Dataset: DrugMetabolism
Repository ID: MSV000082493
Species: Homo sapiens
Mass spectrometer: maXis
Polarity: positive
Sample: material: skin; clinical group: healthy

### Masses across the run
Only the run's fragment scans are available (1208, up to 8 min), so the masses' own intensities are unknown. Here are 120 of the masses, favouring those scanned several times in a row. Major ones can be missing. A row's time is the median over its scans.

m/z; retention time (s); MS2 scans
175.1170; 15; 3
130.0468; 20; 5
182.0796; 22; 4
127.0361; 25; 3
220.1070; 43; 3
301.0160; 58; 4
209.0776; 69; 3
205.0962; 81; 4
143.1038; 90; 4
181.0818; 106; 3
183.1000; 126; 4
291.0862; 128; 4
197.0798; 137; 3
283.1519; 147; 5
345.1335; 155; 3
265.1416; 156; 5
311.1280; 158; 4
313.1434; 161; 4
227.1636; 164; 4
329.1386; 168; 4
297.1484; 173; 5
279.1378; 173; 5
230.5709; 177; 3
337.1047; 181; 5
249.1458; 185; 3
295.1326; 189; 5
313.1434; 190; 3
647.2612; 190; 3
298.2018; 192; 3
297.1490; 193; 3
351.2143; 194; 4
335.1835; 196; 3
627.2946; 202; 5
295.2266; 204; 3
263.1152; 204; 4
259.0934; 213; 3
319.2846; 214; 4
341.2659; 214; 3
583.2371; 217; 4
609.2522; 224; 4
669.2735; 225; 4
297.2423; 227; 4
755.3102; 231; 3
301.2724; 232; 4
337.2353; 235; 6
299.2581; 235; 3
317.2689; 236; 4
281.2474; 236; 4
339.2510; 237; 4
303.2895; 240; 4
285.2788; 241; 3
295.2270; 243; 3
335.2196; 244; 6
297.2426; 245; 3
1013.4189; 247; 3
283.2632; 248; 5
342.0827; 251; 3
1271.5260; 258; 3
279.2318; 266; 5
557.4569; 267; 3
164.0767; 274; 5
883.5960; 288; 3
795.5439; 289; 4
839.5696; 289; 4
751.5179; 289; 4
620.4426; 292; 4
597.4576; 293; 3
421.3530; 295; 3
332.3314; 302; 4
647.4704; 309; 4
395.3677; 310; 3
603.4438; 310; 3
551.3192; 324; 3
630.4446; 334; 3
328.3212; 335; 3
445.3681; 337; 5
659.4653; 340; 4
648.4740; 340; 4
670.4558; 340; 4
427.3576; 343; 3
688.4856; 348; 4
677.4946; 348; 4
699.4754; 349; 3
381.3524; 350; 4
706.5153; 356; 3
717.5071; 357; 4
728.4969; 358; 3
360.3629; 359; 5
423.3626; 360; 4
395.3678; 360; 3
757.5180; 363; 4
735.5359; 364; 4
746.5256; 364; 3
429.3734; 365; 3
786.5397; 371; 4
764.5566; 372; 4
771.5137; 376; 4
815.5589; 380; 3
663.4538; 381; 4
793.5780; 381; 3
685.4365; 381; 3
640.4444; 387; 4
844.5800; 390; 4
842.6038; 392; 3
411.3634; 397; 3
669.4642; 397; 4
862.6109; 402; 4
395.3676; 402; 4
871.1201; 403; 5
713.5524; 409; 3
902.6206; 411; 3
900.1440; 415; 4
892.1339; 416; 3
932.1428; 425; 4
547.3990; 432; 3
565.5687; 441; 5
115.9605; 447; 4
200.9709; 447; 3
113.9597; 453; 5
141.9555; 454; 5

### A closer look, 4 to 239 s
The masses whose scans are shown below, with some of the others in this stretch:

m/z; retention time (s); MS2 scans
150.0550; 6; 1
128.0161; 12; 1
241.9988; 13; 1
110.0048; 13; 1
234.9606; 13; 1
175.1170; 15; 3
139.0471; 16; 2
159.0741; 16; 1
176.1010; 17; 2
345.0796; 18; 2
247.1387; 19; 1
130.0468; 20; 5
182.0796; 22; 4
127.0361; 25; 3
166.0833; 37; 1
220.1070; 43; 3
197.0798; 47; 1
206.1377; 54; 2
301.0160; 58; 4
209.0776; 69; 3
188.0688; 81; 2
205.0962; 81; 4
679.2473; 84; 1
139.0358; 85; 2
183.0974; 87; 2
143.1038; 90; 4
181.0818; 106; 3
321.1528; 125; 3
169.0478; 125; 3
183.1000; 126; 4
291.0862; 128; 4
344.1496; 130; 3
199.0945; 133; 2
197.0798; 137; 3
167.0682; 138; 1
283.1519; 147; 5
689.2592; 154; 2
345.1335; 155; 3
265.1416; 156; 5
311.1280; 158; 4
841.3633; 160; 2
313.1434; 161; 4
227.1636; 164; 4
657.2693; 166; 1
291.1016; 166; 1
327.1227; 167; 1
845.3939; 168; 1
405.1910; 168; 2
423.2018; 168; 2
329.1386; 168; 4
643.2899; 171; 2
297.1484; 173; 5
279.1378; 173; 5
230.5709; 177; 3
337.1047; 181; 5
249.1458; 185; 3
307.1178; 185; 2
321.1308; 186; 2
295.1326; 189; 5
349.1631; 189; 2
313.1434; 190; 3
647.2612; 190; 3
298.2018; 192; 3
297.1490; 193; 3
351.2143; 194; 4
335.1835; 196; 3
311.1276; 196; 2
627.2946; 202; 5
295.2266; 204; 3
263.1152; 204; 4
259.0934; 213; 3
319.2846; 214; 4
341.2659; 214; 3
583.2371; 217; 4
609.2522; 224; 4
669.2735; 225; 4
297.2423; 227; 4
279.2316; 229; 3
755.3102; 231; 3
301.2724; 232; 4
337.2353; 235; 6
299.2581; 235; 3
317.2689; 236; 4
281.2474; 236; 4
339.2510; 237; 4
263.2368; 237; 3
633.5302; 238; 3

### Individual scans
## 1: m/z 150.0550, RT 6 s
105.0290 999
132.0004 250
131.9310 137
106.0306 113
Best ion formula, uncertain: C8H8NO2+. A better scan would help confirm this.

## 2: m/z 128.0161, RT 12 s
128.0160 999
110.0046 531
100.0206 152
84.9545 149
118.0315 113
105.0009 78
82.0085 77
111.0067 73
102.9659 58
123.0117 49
[M+H]+ of C5H5NOS; best candidate, uncertain: Pyrithione, On1ccccc1=S. Confidence 0.66. Likely class: Pyridines and derivatives.
Chance of each structure for C5H5NOS [M+H]+: Pyrithione, On1ccccc1=S: 66%; none of these: 34%
Fragment ions: 128.0160 C5H6NOS+ (precursor); 110.0046 C5H4NS+ (loss of H2O); 100.0206 C4H6NS+ (loss of CO)

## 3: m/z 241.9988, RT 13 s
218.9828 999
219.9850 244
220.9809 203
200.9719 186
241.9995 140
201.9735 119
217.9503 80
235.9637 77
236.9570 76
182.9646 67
Likely inorganic or metal-containing ion. Confidence 0.80.

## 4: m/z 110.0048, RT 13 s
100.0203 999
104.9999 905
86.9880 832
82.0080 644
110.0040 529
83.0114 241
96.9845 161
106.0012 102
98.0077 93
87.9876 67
Comes out with scan 2, and the two masses fit one molecule, C5H5NOS, as [M+H]+ there and [M+H-H2O]+ here. So this ion is probably C5H4NS+.

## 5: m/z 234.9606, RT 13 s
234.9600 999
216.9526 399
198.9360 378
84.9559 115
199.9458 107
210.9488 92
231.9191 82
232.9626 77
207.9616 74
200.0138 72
Best ion formula, uncertain: C7H8BrO4+. A better scan would help confirm this.

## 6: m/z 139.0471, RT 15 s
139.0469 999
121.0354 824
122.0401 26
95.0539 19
Composition C4H8N2NaO2+; not identified further. A better scan would help confirm this. Confidence 0.97.
Fragment ions: 139.0469 C4H8N2NaO2+ (precursor); 121.0354 C4H6N2NaO+ (loss of H2O)

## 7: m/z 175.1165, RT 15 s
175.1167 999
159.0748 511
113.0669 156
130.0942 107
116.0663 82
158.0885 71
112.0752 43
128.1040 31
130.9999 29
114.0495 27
Composition C6H15N4O2+; not identified further.

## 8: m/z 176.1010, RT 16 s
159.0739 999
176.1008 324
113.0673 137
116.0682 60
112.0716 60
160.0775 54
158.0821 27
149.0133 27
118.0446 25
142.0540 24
Best ion formula, uncertain: C6H14N3O3+. A better scan would help confirm this.

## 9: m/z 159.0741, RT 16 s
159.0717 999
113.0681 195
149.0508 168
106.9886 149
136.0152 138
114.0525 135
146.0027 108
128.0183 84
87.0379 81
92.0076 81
Neutral losses: CH3NO to 114.0525, CH2O2 to 113.0681.

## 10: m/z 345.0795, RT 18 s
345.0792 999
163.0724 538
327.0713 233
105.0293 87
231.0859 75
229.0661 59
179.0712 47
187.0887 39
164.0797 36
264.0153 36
Tentative formulas, best first: C11H19N2NaO7P+, score 0.30.

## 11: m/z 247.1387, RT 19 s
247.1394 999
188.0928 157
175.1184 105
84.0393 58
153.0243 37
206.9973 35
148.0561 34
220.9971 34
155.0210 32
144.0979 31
Best ion formula, uncertain: C9H19N4O4+. A better scan would help confirm this.

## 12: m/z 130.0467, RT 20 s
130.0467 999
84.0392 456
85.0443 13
Composition C3H9NNaO3+; not identified further. A better scan would help confirm this.

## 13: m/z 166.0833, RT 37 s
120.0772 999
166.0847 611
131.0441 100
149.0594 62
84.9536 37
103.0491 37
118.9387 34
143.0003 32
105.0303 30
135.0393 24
Tentative formulas, best first: C4H12N3O4+, score 0.62. The first would be C4H11N3O4 as [M+H]+. If C4H12N3O4+: assigned ions: 131.0441 C4H7N2O3+, 120.0772 C3H10N3O2+. Neutral losses: CH2O2 to 120.0772.

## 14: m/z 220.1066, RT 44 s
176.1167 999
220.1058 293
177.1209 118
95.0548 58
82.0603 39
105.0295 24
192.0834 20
Tentative formulas, best first: C11H14N3O2+, score 0.14. Neutral losses: CO2 to 176.1167.

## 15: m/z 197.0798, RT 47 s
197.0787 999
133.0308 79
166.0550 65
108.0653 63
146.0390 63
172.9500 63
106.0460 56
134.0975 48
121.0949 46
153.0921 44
Best ion formula, uncertain: C10H13O4+. Possibly formed in the source.

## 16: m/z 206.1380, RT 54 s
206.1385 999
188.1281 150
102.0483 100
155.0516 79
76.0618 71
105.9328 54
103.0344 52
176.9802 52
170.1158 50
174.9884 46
Best ion formula, uncertain: C9H20NO4+.

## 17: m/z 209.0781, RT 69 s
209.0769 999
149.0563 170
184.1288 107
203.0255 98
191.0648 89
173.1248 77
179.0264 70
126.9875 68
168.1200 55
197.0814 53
Best ion formula, uncertain: C9H14NaO4+. A better scan would help confirm this.

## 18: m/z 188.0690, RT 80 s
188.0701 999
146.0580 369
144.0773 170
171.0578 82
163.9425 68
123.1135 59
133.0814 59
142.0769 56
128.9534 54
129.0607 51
Composition C11H10NO2+; not identified further. A better scan would help confirm this.

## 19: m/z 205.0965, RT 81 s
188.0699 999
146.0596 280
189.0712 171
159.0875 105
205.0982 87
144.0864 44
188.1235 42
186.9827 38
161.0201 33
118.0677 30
Likely Tryptophan, NC(Cc1c[nH]c2ccccc12)C(=O)O (C11H12N2O2, [M+H]+). A better scan would help confirm this. Confidence 0.72.
Chance of each structure for C11H12N2O2 [M+H]+: Tryptophan, NC(Cc1c[nH]c2ccccc12)C(=O)O: 72%; none of these: 28%
Fragment ions: 205.0982 C11H13N2O2+ (precursor); 188.0699 C11H10NO2+ (loss of NH3); 146.0596 C9H8NO+ (loss of C2H5NO)

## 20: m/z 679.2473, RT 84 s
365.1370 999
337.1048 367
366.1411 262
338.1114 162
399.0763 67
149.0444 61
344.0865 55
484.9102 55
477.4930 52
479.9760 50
Best ion formula, uncertain: C35H35N8O5S+. A better scan would help confirm this. Confidence 0.68.
Chance of each structure for C35H34N8O5S [M+H]+: [C-]#[N+]C(=Cc1cc2c(s1)-c1ccc(N(C)CCOC(=O)NCc3ccc(COc4nc(N)nc5nc[nH]c45)cc3)cc1C2(C)C)C(=O)OC: 10%; COC(=O)C(C#N)=Cc1cc2c(s1)-c1ccc(N(C)CCOC(=O)NCc3ccc(COc4nc(N)nc5nc[nH]c45)cc3)cc1C2(C)C: 4%; none of these: 86%

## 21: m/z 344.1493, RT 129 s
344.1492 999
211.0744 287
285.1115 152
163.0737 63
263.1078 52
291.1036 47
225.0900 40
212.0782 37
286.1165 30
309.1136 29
Composition C19H22NO5+; not identified further. Confidence 0.96.
Fragment ions: 344.1492 C19H22NO5+ (precursor); 309.1136 C19H17O4+ (loss of H2O + NH3); 285.1115 C17H17O4+ (loss of C2H5NO); 263.1078 C18H15O2+; 225.0900 C15H13O2+ (loss of C4H9NO3); 211.0744 C14H11O2+ (loss of C5H11NO3); 163.0737 C10H11O2+ (loss of C9H11NO3)

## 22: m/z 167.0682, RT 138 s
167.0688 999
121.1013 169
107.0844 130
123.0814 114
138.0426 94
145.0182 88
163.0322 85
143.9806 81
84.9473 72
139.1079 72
Best ion formula, uncertain: C9H11O3+. Possibly formed in the source.

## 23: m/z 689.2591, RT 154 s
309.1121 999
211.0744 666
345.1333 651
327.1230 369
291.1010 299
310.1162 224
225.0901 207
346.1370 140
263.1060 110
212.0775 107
Composition C38H41O12+; not identified further. Confidence 0.95.
Fragment ions: 345.1333 C19H21O6+; 327.1230 C19H19O5+; 309.1121 C19H17O4+; 291.1010 C19H15O3+; 263.1060 C18H15O2+; 225.0901 C15H13O2+; 211.0744 C14H11O2+

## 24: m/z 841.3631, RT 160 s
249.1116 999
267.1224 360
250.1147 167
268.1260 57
Composition C44H57O16+; not identified further. Confidence 0.94.
Fragment ions: 267.1224 C14H19O5+; 249.1116 C14H17O4+

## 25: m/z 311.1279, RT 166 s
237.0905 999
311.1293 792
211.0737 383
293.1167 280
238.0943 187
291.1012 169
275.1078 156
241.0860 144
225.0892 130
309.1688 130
Composition C19H19O4+; not identified further. Confidence 1.00.
Fragment ions: 311.1293 C19H19O4+ (precursor); 293.1167 C19H17O3+ (loss of H2O); 275.1078 C19H15O2+ (loss of 2 H2O); 241.0860 C15H13O3+ (loss of C4H6O); 237.0905 C16H13O2+ (loss of C3H6O2); 225.0892 C15H13O2+ (loss of C4H6O2); 211.0737 C14H11O2+ (loss of C5H8O2)

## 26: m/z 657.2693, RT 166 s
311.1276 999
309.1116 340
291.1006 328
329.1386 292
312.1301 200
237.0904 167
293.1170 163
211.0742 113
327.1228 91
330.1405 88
Composition C38H41O10+; not identified further. Confidence 0.92.
Fragment ions: 329.1386 C19H21O5+; 327.1228 C19H19O5+; 311.1276 C19H19O4+; 309.1116 C19H17O4+; 293.1170 C19H17O3+; 291.1006 C19H15O3+; 237.0904 C16H13O2+; 211.0742 C14H11O2+

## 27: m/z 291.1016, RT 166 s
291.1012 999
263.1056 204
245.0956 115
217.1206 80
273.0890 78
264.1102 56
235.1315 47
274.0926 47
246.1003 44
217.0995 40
Composition C19H15O3+; not identified further. Confidence 1.00.
Fragment ions: 291.1012 C19H15O3+ (precursor); 273.0890 C19H13O2+ (loss of H2O); 263.1056 C18H15O2+ (loss of CO); 245.0956 C18H13O+ (loss of CH2O2); 217.0995 C17H13+ (loss of C2H2O3)

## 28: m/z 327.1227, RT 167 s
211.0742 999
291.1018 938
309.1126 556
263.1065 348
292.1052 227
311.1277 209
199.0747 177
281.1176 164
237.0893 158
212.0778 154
Composition C19H19O5+; not identified further. Confidence 1.00.
Fragment ions: 309.1126 C19H17O4+ (loss of H2O); 291.1018 C19H15O3+ (loss of 2 H2O); 281.1176 C18H17O3+ (loss of CH2O2); 263.1065 C18H15O2+ (loss of CH2O2 + H2O); 237.0893 C16H13O2+ (loss of C3H6O3); 211.0742 C14H11O2+ (loss of C5H8O3); 199.0747 C13H11O2+ (loss of C6H8O3)

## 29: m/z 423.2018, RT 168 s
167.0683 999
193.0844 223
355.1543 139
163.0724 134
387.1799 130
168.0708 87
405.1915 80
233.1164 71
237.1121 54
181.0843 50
[M+H]+ of C22H30O8; best candidate, uncertain: 5,5'-Dimethoxysecoisolariciresinol, COc1cc(CC(CO)C(CO)Cc2cc(OC)c(O)c(OC)c2)cc(OC)c1O. Confidence 0.58. Likely class: Dibenzylbutane lignans.
Chance of each structure for C22H30O8 [M+H]+: 5,5'-Dimethoxysecoisolariciresinol, COc1cc(CC(CO)C(CO)Cc2cc(OC)c(O)c(OC)c2)cc(OC)c1O: 58%; none of these: 42%
Fragment ions: 405.1915 C22H29O7+ (loss of H2O); 387.1799 C22H27O6+ (loss of 2 H2O); 355.1543 C21H23O5+; 237.1121 C13H17O4+ (loss of C9H14O4); 233.1164 C14H17O3+ (loss of C8H14O5); 193.0844 C11H13O3+; 181.0843 C10H13O3+; 167.0683 C9H11O3+

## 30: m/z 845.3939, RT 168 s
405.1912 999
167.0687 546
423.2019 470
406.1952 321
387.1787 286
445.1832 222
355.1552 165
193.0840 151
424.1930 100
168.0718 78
Elutes with scan 29, and the two masses fit one molecule, C22H30O8, as [M+H]+ there and [2M+H]+ here. The ion is then C44H61O16+.
Fragment ions: 445.1832 C24H29O8+; 423.2019 C22H31O8+; 387.1787 C22H27O6+; 193.0840 C11H13O3+; 167.0687 C9H11O3+

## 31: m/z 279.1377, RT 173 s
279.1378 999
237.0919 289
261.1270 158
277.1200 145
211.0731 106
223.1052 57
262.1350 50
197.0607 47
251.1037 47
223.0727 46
Best ion formula, uncertain: C19H19O2+. Confidence 0.83.
Fragment ions: 279.1378 C19H19O2+ (precursor); 261.1270 C19H17O+ (loss of H2O); 251.1037 C17H15O2+ (loss of C2H4); 237.0919 C16H13O2+ (loss of C3H6); 223.0727 C15H11O2+ (loss of C4H8); 211.0731 C14H11O2+ (loss of C5H8); 197.0607 C13H9O2+ (loss of C6H10)

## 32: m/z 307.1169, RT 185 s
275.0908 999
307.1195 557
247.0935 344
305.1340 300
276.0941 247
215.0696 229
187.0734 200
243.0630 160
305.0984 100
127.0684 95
Best ion formula, uncertain: C16H19O6+. Confidence 0.59.
Fragment ions: 307.1195 C16H19O6+ (precursor); 275.0908 C15H15O5+ (loss of CH4O); 247.0935 C14H15O4+ (loss of C2H4O2); 243.0630 C14H11O4+; 215.0696 C13H11O3+ (loss of C3H8O3); 187.0734 C12H11O2+ (loss of C4H8O4)

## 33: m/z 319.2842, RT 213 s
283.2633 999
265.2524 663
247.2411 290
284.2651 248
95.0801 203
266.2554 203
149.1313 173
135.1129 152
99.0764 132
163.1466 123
Likely formula C18H38O4 ([M+H]+, ion C18H39O4+). Confidence 0.95.
Chance of each structure for C18H38O4 [M+H]+: octadecane-1,9,10,18-tetrol, OCCCCCCCCC(O)C(O)CCCCCCCCO: 7%; octadecane-1,1,12,18-tetrol, OCCCCCCC(O)CCCCCCCCCCC(O)O: 3%; OCCCCCCC(O)CCCCC(O)CCCCCCO (in silico): 3%; none of these: 87%
Fragment ions: 283.2633 C18H35O2+ (loss of 2 H2O); 265.2524 C18H33O+ (loss of 3 H2O); 247.2411 C18H31+; 163.1466 C12H19+; 149.1313 C11H17+

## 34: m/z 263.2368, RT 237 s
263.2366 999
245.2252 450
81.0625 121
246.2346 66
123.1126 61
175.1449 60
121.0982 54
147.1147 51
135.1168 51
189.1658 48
Composition C18H31O+; not identified further. Confidence 0.99.
Fragment ions: 263.2366 C18H31O+ (precursor); 245.2252 C18H29+ (loss of H2O); 147.1147 C11H15+ (loss of C7H16O); 135.1168 C10H15+ (loss of C8H16O)

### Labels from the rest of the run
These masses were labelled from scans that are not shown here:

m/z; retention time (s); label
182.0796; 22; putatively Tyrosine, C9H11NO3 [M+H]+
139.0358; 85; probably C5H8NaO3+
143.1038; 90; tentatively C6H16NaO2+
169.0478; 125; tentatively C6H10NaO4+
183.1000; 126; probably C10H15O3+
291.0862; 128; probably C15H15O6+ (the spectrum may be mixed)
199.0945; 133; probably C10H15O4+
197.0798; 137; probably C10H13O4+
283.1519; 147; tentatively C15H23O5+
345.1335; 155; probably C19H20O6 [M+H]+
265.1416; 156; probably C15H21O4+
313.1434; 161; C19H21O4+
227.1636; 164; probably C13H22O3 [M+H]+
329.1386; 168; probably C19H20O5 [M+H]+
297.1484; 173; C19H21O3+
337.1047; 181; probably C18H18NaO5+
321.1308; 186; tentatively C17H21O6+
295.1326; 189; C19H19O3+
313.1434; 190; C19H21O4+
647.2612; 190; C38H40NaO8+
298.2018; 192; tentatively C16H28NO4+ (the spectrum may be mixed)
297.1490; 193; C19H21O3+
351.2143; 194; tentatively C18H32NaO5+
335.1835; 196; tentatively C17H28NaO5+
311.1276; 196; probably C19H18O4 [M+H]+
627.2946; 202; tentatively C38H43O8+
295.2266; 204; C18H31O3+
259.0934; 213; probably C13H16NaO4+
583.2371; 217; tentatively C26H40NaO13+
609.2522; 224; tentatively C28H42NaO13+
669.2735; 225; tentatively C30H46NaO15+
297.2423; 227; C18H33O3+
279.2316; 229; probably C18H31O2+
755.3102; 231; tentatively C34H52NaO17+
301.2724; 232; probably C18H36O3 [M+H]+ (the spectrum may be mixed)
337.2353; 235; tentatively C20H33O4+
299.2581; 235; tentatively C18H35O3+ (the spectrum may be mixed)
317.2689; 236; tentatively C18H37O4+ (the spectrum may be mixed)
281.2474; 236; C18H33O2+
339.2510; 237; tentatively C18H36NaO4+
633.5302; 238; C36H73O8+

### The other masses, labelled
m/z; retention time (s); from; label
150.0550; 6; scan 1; tentatively C8H8NO2+
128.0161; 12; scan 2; tentatively Pyrithione, C5H5NOS [M+H]+
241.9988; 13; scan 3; probably an inorganic or metal-containing ion
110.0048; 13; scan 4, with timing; probably [M+H-H2O]+ of the molecule that gives 128.0161 (tentatively Pyrithione)
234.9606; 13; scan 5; tentatively C7H8BrO4+
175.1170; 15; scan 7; probably C6H15N4O2+
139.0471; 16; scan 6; probably C4H8N2NaO2+
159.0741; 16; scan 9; no label
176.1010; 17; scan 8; tentatively C6H14N3O3+
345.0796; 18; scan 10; no label
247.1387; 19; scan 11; tentatively C9H19N4O4+
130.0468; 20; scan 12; probably C3H9NNaO3+
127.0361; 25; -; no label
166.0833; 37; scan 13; no label
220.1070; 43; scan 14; no label
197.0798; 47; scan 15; tentatively C10H13O4+
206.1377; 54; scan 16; tentatively C9H20NO4+
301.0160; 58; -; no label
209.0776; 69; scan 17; tentatively C9H14NaO4+
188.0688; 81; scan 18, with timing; probably [M+H-NH3]+ of the molecule that gives 205.0962 (likely Tryptophan)
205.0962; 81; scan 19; likely Tryptophan, C11H12N2O2 [M+H]+
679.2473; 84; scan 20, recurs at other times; tentatively C35H35N8O5S+ (perhaps background, or a peak's tail)
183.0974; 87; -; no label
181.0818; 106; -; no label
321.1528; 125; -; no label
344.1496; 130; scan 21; C19H22NO5+
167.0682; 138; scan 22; tentatively C9H11O3+
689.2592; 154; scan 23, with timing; probably [2M+H]+ of the molecule that gives 345.1335 (C19H20O6)
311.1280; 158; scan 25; C19H19O4+
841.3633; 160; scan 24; C44H57O16+
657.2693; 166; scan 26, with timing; probably [2M+H]+ of the molecule that gives 329.1386 (C19H20O5)
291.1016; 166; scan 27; C19H15O3+
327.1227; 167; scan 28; C19H19O5+
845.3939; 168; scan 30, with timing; probably [2M+H]+ of the molecule that gives 423.2018 (tentatively 5,5'-Dimethoxysecoisolariciresinol)
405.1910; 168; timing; probably [M+H-H2O]+ of the molecule that gives 423.2018 (tentatively 5,5'-Dimethoxysecoisolariciresinol)
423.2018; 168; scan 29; tentatively 5,5'-Dimethoxysecoisolariciresinol, C22H30O8 [M+H]+
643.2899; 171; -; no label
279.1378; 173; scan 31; tentatively C19H19O2+
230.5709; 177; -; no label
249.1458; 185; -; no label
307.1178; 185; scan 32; tentatively C16H19O6+
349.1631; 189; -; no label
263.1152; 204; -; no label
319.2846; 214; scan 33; probably C18H38O4 [M+H]+
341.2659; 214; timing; probably [M+Na]+ of the molecule that gives 319.2846 (C18H38O4)
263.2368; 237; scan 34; C18H31O+

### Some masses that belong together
- At 12 s, 2 masses probably come from one molecule, tentatively Pyrithione (C5H5NOS): 128.0161 [M+H]+ and 110.0048 [M+H-H2O]+.
- At 81 s, 2 masses probably come from one molecule, likely Tryptophan (C11H12N2O2): 205.0962 [M+H]+ and 188.0688 [M+H-NH3]+.
- At 155 s, 2 masses probably come from one molecule, C19H20O6: 345.1335 [M+H]+ and 689.2592 [2M+H]+.
- At 168 s, 3 masses probably come from one molecule, tentatively 5,5'-Dimethoxysecoisolariciresinol (C22H30O8): 423.2018 [M+H]+, 405.1910 [M+H-H2O]+ and 845.3939 [2M+H]+.
- At 168 s, 2 masses probably come from one molecule, C19H20O5: 329.1386 [M+H]+ and 657.2693 [2M+H]+.
- At 214 s, 2 masses probably come from one molecule, C18H38O4: 319.2846 [M+H]+ and 341.2659 [M+Na]+.